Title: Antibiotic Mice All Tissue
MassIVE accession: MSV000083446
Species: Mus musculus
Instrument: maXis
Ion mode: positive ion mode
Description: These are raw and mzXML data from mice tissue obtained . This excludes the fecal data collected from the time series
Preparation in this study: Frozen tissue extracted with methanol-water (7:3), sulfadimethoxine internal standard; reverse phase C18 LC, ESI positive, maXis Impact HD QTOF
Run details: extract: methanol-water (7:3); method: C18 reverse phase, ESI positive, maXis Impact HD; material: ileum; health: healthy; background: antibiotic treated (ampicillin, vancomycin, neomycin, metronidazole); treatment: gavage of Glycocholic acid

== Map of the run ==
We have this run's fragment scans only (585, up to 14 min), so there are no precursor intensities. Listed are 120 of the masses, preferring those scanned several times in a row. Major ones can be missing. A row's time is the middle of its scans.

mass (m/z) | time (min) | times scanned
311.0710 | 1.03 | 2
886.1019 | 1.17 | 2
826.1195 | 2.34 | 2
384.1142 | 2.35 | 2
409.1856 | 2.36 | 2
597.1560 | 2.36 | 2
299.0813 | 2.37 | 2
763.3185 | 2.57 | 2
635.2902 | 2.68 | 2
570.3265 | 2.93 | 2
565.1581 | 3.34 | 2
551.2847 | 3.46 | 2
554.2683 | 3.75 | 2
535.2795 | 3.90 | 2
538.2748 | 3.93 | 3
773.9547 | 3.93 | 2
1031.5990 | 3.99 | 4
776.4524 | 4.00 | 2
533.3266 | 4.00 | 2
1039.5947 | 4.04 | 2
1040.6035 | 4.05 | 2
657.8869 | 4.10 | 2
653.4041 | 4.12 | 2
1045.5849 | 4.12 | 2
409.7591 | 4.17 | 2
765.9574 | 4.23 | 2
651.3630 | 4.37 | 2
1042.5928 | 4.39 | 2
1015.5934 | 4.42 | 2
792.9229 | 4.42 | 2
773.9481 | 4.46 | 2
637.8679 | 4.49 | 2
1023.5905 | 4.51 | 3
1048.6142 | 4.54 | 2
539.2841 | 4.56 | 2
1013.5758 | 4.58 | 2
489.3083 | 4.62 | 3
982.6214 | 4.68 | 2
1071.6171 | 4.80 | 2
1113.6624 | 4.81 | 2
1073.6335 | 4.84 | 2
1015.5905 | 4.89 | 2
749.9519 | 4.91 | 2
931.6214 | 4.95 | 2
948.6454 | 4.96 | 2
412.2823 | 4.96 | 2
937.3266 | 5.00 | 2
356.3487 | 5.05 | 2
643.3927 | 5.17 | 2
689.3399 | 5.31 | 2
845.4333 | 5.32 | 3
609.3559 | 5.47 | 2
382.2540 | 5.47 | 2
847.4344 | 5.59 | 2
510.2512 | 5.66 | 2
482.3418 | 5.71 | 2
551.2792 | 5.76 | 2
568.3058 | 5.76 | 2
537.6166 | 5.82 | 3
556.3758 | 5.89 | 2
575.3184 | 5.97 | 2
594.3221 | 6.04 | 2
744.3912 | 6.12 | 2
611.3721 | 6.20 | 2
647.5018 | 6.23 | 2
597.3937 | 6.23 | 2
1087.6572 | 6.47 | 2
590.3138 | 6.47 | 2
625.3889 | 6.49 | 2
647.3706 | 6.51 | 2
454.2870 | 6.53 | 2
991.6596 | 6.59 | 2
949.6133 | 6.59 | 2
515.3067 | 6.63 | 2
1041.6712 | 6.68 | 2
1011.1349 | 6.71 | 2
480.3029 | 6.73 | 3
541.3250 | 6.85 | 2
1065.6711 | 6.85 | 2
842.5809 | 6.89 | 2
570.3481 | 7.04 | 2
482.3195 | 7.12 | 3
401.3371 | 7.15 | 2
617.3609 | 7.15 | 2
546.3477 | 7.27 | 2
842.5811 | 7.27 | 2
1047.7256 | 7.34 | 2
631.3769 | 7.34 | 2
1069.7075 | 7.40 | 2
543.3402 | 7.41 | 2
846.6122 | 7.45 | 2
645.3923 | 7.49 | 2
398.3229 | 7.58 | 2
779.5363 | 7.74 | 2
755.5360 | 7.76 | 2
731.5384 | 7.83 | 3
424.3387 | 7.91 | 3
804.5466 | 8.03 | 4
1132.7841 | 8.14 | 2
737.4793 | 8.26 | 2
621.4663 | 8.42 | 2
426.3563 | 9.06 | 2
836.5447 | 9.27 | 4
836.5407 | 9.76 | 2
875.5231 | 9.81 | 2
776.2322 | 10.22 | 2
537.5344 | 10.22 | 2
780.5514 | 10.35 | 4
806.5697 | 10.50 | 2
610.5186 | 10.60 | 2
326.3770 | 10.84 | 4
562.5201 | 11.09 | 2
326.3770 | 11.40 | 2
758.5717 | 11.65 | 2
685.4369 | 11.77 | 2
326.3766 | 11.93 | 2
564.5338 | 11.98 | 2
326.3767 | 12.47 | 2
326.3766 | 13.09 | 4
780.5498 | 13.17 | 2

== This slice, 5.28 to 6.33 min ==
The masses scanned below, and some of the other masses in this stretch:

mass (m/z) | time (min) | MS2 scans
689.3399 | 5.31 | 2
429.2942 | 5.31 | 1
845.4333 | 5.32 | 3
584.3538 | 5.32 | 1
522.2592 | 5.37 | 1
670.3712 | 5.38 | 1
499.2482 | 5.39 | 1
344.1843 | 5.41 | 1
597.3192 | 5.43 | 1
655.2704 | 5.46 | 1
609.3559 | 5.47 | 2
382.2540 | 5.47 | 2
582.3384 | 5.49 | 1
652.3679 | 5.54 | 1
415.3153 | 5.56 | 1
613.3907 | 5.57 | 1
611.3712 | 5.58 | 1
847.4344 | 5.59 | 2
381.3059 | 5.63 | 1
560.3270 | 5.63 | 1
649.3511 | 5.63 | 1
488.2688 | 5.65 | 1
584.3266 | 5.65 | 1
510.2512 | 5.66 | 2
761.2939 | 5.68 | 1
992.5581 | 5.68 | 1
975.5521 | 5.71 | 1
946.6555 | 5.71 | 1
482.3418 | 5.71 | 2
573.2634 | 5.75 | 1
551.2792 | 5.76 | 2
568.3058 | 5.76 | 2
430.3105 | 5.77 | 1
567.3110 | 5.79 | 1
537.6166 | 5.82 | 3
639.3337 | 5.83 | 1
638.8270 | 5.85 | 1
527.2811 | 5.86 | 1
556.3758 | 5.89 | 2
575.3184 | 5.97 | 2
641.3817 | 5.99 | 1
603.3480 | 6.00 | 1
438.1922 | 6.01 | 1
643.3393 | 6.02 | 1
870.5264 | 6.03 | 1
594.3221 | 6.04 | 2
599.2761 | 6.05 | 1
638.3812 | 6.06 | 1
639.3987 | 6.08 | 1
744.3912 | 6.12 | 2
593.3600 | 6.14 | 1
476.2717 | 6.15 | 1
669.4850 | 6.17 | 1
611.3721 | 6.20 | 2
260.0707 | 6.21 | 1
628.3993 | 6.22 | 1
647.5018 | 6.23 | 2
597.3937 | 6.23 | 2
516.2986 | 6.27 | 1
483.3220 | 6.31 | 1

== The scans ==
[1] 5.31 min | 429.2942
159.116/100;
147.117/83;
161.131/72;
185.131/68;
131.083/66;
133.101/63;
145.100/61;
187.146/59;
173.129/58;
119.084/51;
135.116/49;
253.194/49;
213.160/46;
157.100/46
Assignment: Ion formula probably C27H41O4+. This scan alone may not settle the call.
Peak assignments:
253.194 = C19H25+
187.146 = C14H19+
185.131 = C14H17+
161.131 = C12H17+
159.116 = C12H15+
157.100 = C12H13+
147.117 = C11H15+
145.100 = C11H13+
135.116 = C10H15+
133.101 = C10H13+
119.084 = C9H11+

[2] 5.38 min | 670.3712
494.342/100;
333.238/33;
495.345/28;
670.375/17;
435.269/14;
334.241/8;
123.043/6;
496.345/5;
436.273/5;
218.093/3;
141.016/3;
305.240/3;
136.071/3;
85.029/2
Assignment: Likely formula C34H55NO12 ([M+H]+, ion C34H56NO12+).
Peak assignments:
670.375 = precursor
494.342 = C28H48NO6+
435.269 = C25H39O6+
123.043 = C7H7O2+
Structure candidates for C34H55NO12 [M+H]+, most likely first:
C[N+](C)(C)CC(CC(=O)[O-])OC(=O)CCCCCCCCCCCCCCc1cc(O)cc(OC2OC(C(=O)O)C(O)C(O)C2O)c1 (in silico), p=22%
none of these, p=78%

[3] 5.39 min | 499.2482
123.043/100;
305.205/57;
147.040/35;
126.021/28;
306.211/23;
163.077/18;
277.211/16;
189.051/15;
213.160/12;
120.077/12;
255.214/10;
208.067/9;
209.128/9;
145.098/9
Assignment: Ion formula probably C25H39O10+. This scan alone may not settle the call. Some main peaks are unassigned, so the spectrum may be mixed.

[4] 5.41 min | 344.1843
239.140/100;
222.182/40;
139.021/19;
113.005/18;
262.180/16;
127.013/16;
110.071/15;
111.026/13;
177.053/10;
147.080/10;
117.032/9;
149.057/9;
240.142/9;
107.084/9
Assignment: Ion formula probably C20H26NO4+. This scan alone may not settle the call. Some main peaks are unassigned, so the spectrum may be mixed.

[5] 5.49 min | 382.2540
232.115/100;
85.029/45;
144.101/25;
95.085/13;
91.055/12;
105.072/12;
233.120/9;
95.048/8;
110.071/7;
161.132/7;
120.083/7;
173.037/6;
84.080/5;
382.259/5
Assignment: Ion formula probably C21H36NO5+. This scan alone may not settle the call.
Peak assignments:
382.259 = precursor
232.115 = C10H18NO5+
161.132 = C12H17+
144.101 = C7H14NO2+
95.085 = C7H11+
95.048 = C6H7O+
91.055 = C7H7+
85.029 = C4H5O2+
84.080 = C5H10N+

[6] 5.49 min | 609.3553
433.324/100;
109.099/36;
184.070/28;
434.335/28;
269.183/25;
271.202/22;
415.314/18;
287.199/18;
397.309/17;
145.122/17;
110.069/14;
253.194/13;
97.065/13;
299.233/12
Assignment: Ion formula probably C33H53O10+. This scan alone may not settle the call. Some main peaks are unassigned, so the spectrum may be mixed.

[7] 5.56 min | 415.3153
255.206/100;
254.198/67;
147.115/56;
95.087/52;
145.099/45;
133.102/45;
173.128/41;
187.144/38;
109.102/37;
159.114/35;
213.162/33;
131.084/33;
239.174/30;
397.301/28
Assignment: Ion formula probably C27H43O3+. Another ion of the same compound would help confirm this. Some main peaks are unassigned, so the spectrum may be mixed.

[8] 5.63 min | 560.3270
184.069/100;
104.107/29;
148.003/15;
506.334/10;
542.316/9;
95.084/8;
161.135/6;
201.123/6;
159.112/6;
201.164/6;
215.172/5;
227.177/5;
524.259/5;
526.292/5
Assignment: Ion formula C28H51NO8P+; adduct and structure open. This scan alone may not settle the call.

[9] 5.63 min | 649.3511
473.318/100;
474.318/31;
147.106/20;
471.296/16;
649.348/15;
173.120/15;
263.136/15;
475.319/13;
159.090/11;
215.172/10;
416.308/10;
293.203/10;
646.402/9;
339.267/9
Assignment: Ion formula probably C33H54NaO11+. This scan alone may not settle the call.
Peak assignments:
649.348 = precursor
473.318 = C27H46NaO5+

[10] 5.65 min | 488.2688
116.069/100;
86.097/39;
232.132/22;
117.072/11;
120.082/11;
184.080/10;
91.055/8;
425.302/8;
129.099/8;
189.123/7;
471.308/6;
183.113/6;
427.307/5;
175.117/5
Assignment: Ion formula probably C26H38N3O6+. This scan alone may not settle the call.
Peak assignments:
232.132 = C14H18NO2+
189.123 = C8H17N2O3+
184.080 = C5H14NO6+
183.113 = C9H15N2O2+
120.082 = C8H10N+
116.069 = C5H10NO2+
91.055 = C7H7+
86.097 = C5H12N+

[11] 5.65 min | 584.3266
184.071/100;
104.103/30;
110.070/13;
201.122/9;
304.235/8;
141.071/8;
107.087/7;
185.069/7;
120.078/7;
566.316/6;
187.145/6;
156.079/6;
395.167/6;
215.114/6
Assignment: Ion formula probably C30H51NO8P+. This scan alone may not settle the call.
Peak assignments:
141.071 = C11H9+
107.087 = C8H11+

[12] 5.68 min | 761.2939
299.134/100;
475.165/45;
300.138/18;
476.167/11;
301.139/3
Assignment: Tentatively Bilirubin glucuronide, C=CC1=C(C)C(=Cc2[nH]c(Cc3[nH]c(C=C4NC(=O)C(C)=C4C=C)c(C)c3CCC(=O)O)c(CCC(=O)OC3OC(C(=O)O)C(O)C(O)C3O)c2C)NC1=O or a related isomer (C39H44N4O12, [M+H]+). Class: Tetrapyrroles and derivatives.
Structure candidates for C39H44N4O12 [M+H]+, most likely first:
Bilirubin glucuronide, C=CC1=C(C)C(=Cc2[nH]c(Cc3[nH]c(C=C4NC(=O)C(C)=C4C=C)c(C)c3CCC(=O)O)c(CCC(=O)OC3OC(C(=O)O)C(O)C(O)C3O)c2C)NC1=O, p=23%
mono(glucosyluronic acid)bilirubin, C=CC1=C(C)C(=Cc2[nH]c(Cc3[nH]c(C=C4NC(=O)C(C)=C4C=C)c(C)c3CCC(=O)OC3OC(C(=O)O)C(O)C(O)C3O)c(CCC(=O)O)c2C)NC1=O, p=21%
C=CC1=C(C)C(=Cc2[nH]c(Cc3[nH]c(C=C4NC(=O)C(C)=C4C=C)c(C)c3CCC(=O)O)c(CCC(=O)OC3C(O)C(O)OC(C(=O)O)C3O)c2C)NC1=O, p=3%
C=CC1=C(C)C(=Cc2[nH]c(Cc3[nH]c(C=C4NC(=O)C(C)=C4C=C)c(C)c3CCC(=O)O)c(CCC(=O)OC3C(O)OC(C(=O)O)C(O)C3O)c2C)NC1=O, p=3%
none of these, p=50%

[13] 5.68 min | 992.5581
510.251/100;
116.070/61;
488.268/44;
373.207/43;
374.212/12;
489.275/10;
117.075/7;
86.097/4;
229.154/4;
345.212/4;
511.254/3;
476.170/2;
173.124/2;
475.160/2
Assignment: Ion formula probably C52H78N7O12+. Another ion of the same compound would help confirm this.
Peak assignments:
116.070 = C5H10NO2+
86.097 = C5H12N+

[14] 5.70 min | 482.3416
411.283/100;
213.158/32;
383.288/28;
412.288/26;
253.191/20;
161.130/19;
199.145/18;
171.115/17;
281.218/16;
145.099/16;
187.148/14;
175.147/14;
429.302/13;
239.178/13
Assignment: Ion formula probably C27H48NO6+. This scan alone may not settle the call. Some main peaks are unassigned, so the spectrum may be mixed.

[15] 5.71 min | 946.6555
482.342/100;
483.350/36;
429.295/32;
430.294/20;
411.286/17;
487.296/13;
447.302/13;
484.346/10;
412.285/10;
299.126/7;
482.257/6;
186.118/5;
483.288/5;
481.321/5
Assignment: Likely formula C27H44O6 ([2M+NH4]+, ion C54H92NO12+). Another ion of the same compound would help confirm this.
Peak assignments:
487.296 = C36H39O+
483.288 = C33H39O3+
481.321 = C27H45O7+
447.302 = C34H39+
430.294 = C26H40NO4+
429.295 = C27H41O4+
412.285 = C26H38NO3+
411.286 = C27H39O3+
299.126 = C18H19O4+

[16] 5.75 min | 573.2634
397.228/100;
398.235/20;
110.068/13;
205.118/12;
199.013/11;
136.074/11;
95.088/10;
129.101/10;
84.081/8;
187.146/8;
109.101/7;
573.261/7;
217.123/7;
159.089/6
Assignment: Ion formula probably C29H42NaO10+. This scan alone may not settle the call. Some main peaks are unassigned, so the spectrum may be mixed.

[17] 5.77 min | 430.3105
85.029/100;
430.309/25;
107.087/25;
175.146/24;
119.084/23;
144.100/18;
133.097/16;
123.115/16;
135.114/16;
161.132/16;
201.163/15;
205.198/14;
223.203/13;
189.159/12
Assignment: Ion formula probably C23H44NO6+. This scan alone may not settle the call.
Peak assignments:
201.163 = C15H21+
161.132 = C12H17+
144.100 = C7H14NO2+
123.115 = C9H15+
119.084 = C9H11+
107.087 = C8H11+
85.029 = C4H5O2+

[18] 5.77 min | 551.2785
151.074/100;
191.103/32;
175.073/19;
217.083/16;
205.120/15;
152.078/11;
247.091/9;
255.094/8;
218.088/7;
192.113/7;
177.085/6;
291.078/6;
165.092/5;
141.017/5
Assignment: Ion formula probably C29H43O10+. This scan alone may not settle the call.
Peak assignments:
205.120 = C13H17O2+
165.092 = C10H13O2+
151.074 = C9H11O2+
141.017 = C6H5O4+

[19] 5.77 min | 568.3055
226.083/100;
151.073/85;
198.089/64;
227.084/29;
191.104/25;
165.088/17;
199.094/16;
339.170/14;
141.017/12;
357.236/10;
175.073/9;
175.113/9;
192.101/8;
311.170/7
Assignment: Ion formula probably C29H46NO10+. This scan alone may not settle the call.
Peak assignments:
311.170 = C13H27O8+
192.101 = C11H14NO2+
191.104 = C12H15O2+
175.113 = C12H15O+
175.073 = C11H11O2+
151.073 = C9H11O2+
141.017 = C6H5O4+

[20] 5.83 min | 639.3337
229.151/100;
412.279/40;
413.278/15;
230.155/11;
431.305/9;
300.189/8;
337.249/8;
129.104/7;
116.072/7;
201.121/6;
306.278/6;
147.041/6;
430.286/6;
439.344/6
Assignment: Ion formula probably C29H53NO12P+. The selected precursor is its M+1 isotope peak.

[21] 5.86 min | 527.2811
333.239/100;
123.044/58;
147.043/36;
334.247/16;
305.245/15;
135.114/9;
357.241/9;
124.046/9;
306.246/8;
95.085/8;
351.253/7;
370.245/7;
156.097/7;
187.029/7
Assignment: Likely formula C27H42O10 ([M+H]+, ion C27H43O10+).
Peak assignments:
357.241 = C23H33O3+
351.253 = C21H35O4+
333.239 = C21H33O3+
305.245 = C20H33O2+
147.043 = C9H7O2+
123.044 = C7H7O2+
95.085 = C7H11+
Structure candidates for C27H42O10 [M+H]+, most likely first:
O=C(O)CCCCCCCCCCCCCCc1cc(O)cc(OC2OC(C(=O)O)C(O)C(O)C2O)c1 (in silico), p=15%
none of these, p=85%

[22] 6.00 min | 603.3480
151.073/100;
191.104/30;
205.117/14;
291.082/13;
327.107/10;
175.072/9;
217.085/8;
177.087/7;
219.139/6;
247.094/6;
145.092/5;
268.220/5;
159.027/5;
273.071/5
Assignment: Ion formula probably C34H51O9+. Some main peaks are unassigned, so the spectrum may be mixed.

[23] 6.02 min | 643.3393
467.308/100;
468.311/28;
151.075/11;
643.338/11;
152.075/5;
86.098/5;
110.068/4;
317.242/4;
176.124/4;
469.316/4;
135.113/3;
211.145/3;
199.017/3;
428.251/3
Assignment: Ion formula probably C34H52NaO10+. This scan alone may not settle the call.
Peak assignments:
643.338 = precursor
467.308 = C28H44NaO4+
317.242 = C19H34NaO2+
151.075 = C9H11O2+

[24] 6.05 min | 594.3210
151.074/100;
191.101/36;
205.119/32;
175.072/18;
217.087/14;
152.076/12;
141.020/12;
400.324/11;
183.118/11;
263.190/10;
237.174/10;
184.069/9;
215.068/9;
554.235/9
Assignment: Likely formula C31H44O10 ([M+NH4]+, ion C31H48NO10+). This scan alone may not settle the call.
Peak assignments:
400.324 = C26H42NO2+
217.087 = C13H13O3+
215.068 = C13H11O3+
183.118 = C14H15+
151.074 = C9H11O2+

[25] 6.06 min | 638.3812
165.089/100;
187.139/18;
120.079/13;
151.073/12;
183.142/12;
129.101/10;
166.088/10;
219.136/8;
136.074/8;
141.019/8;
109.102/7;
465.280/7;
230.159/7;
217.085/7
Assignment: Ion formula probably C34H56NO10+. This scan alone may not settle the call. Some main peaks are unassigned, so the spectrum may be mixed.

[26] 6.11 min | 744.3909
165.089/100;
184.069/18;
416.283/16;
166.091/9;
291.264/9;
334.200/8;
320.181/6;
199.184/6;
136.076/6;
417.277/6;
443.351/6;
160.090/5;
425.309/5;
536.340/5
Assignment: Likely formula C37H61NO12S ([M+H]+, ion C37H62NO12S+). This scan alone may not settle the call.
Peak assignments:
417.277 = C26H41O2S+
334.200 = C19H28NO4+
165.089 = C10H13O2+
136.076 = C8H10NO+
Structure candidates for C37H61NO12S [M+H]+, most likely first:
Cc1c(C)c2c(c(C)c1OC1OC(C(=O)O)C(O)C(O)C1O)CCC(C)(CCCC(C)CCCC(C)CCCC(C)C(=O)NCCS(=O)(=O)O)O2 (in silico), p=15%
none of these, p=85%

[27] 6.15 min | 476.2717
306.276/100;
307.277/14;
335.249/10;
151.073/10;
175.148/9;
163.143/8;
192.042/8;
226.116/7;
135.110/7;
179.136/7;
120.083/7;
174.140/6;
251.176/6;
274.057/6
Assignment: Tentatively the lipid LPE 18:3 (C23H42NO7P, [M+H]+). This scan alone may not settle the call.
Peak assignments:
306.276 = C20H36NO+
175.148 = C13H19+

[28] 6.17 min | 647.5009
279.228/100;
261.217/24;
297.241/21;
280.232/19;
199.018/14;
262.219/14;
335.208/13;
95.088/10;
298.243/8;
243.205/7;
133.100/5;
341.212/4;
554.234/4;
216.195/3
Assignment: Ion formula probably C36H71O9+. This scan alone may not settle the call. Some main peaks are unassigned, so the spectrum may be mixed.

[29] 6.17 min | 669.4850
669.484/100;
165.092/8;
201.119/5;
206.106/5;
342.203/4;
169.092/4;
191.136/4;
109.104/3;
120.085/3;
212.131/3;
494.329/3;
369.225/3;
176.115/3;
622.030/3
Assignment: Ion formula probably C36H70NaO9+. Another ion of the same compound would help confirm this.

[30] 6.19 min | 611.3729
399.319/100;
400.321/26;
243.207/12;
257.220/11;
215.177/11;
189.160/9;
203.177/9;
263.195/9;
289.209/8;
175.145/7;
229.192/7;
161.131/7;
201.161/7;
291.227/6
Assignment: Ion formula C33H55O10+; adduct and structure open. This scan alone may not settle the call.

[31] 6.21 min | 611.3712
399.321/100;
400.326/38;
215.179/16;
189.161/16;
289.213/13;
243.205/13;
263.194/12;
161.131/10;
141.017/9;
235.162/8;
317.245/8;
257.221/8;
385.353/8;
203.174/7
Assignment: Likely formula C33H54O10 ([M+H]+, ion C33H55O10+). Class: Steroids and steroid derivatives.
Peak assignments:
399.321 = C27H43O2+
317.245 = C21H33O2+
289.213 = C19H29O2+
215.179 = C16H23+
161.131 = C12H17+
141.017 = C6H5O4+
Structure candidates for C33H54O10 [M+H]+, most likely first:
CC(CCCC(C)C1CCC2C3C(O)CC4CC(OC5OC(C(=O)O)C(O)C(O)C5O)CCC4(C)C3CCC12C)C(=O)O (in silico), p=15%
CCC1C(O)C2C3CCC(C(C)CCC(=O)O)C3(C)CCC2C2(C)CCC(OC3OC(C(=O)O)C(O)C(O)C3O)CC12C, p=6%
none of these, p=79%

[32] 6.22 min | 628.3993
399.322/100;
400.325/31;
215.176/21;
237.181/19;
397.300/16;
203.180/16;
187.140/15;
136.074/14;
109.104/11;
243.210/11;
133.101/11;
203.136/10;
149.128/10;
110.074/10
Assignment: Comes out with scan 31, and together they fit one molecule, C33H54O10, as [M+H]+ there and [M+NH4]+ here. That would make the ion C33H58NO10+.
Peak assignments:
399.322 = C27H43O2+
243.210 = C18H27+
203.180 = C15H23+
133.101 = C10H13+

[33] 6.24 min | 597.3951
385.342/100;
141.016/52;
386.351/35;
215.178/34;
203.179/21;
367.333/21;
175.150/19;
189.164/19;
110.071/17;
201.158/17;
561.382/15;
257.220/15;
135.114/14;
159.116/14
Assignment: Ion formula probably C33H57O9+.
Peak assignments:
561.382 = C33H53O7+ (2 H2O lost)
385.342 = C27H45O+
367.333 = C27H43+
215.178 = C16H23+
203.179 = C15H23+
189.164 = C14H21+
159.116 = C12H15+

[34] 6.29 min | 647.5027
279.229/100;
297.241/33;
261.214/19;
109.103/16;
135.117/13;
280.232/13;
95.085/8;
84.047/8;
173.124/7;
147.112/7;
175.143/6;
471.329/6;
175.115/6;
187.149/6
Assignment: Likely the lipid PA O-33:1 (C36H71O7P, [M+H]+).
Peak assignments:
297.241 = C18H33O3+
279.229 = C18H31O2+
187.149 = C14H19+
135.117 = C10H15+
109.103 = C8H13+
95.085 = C7H11+

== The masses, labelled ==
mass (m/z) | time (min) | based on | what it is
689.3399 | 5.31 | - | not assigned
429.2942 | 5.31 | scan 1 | tentatively C27H41O4+
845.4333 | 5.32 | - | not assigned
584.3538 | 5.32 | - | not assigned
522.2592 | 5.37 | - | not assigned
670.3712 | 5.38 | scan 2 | probably C34H55NO12 [M+H]+
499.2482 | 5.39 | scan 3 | tentatively C25H39O10+ (the spectrum may be mixed)
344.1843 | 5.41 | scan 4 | tentatively C20H26NO4+ (the spectrum may be mixed)
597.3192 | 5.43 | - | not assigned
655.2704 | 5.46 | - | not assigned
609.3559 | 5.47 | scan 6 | tentatively C33H53O10+ (the spectrum may be mixed)
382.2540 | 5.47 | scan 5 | tentatively C21H36NO5+
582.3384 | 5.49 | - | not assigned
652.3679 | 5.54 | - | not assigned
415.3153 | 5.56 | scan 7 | tentatively C27H43O3+ (the spectrum may be mixed)
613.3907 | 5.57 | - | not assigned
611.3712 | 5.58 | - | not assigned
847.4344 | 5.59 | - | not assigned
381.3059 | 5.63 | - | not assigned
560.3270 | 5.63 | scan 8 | probably C28H51NO8P+
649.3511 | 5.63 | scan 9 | tentatively C33H54NaO11+
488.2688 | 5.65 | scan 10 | tentatively C26H38N3O6+
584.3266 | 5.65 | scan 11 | tentatively C30H51NO8P+
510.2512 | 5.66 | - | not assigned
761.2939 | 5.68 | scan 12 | tentatively Bilirubin glucuronide or an isomer, C39H44N4O12 [M+H]+
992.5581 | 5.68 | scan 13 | tentatively C52H78N7O12+
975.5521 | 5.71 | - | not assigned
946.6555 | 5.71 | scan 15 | probably C27H44O6 [2M+NH4]+
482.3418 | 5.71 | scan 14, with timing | probably [M+NH4]+ of the molecule that gives 946.6555 (C27H44O6)
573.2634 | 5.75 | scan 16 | tentatively C29H42NaO10+ (the spectrum may be mixed)
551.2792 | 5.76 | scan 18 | tentatively C29H43O10+
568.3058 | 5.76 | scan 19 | tentatively C29H46NO10+
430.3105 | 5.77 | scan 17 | tentatively C23H44NO6+
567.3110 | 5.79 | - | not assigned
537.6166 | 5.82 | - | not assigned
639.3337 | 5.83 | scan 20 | perhaps an isotope peak of C29H53NO12P+
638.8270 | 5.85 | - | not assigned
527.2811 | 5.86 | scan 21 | probably C27H42O10 [M+H]+
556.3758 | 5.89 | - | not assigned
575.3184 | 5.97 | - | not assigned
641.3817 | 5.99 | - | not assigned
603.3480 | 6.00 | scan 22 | tentatively C34H51O9+ (the spectrum may be mixed)
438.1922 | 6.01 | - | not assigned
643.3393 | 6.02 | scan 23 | tentatively C34H52NaO10+
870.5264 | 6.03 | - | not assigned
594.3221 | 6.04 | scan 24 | probably C31H44O10 [M+NH4]+
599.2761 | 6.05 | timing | probably [M+Na]+ of the molecule that gives 594.3221 (C31H44O10)
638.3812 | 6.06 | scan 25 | tentatively C34H56NO10+ (the spectrum may be mixed)
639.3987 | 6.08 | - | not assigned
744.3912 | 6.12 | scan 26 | probably C37H61NO12S [M+H]+
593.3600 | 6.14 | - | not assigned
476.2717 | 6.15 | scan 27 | tentatively LPE 18:3, C23H42NO7P [M+H]+
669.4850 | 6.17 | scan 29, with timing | tentatively C36H70NaO9+, though it may just be [M+Na]+ of the molecule that gives 647.5018 (likely PA O-33:1)
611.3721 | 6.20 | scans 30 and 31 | probably C33H54O10 [M+H]+
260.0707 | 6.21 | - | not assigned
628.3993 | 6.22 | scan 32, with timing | probably [M+NH4]+ of the molecule that gives 611.3721 (C33H54O10)
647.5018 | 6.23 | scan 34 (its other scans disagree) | likely PA O-33:1, C36H71O7P [M+H]+
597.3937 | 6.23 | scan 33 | tentatively C33H57O9+
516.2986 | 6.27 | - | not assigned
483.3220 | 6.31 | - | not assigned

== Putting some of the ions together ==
- At 5.71 min, 2 masses probably come from one molecule, C27H44O6: 946.6555 [2M+NH4]+ and 482.3418 [M+NH4]+.
- At 6.04 min, 2 masses probably come from one molecule, C31H44O10: 594.3221 [M+NH4]+ and 599.2761 [M+Na]+.
- At 6.20 min, 2 masses probably come from one molecule, C33H54O10: 611.3721 [M+H]+ and 628.3993 [M+NH4]+.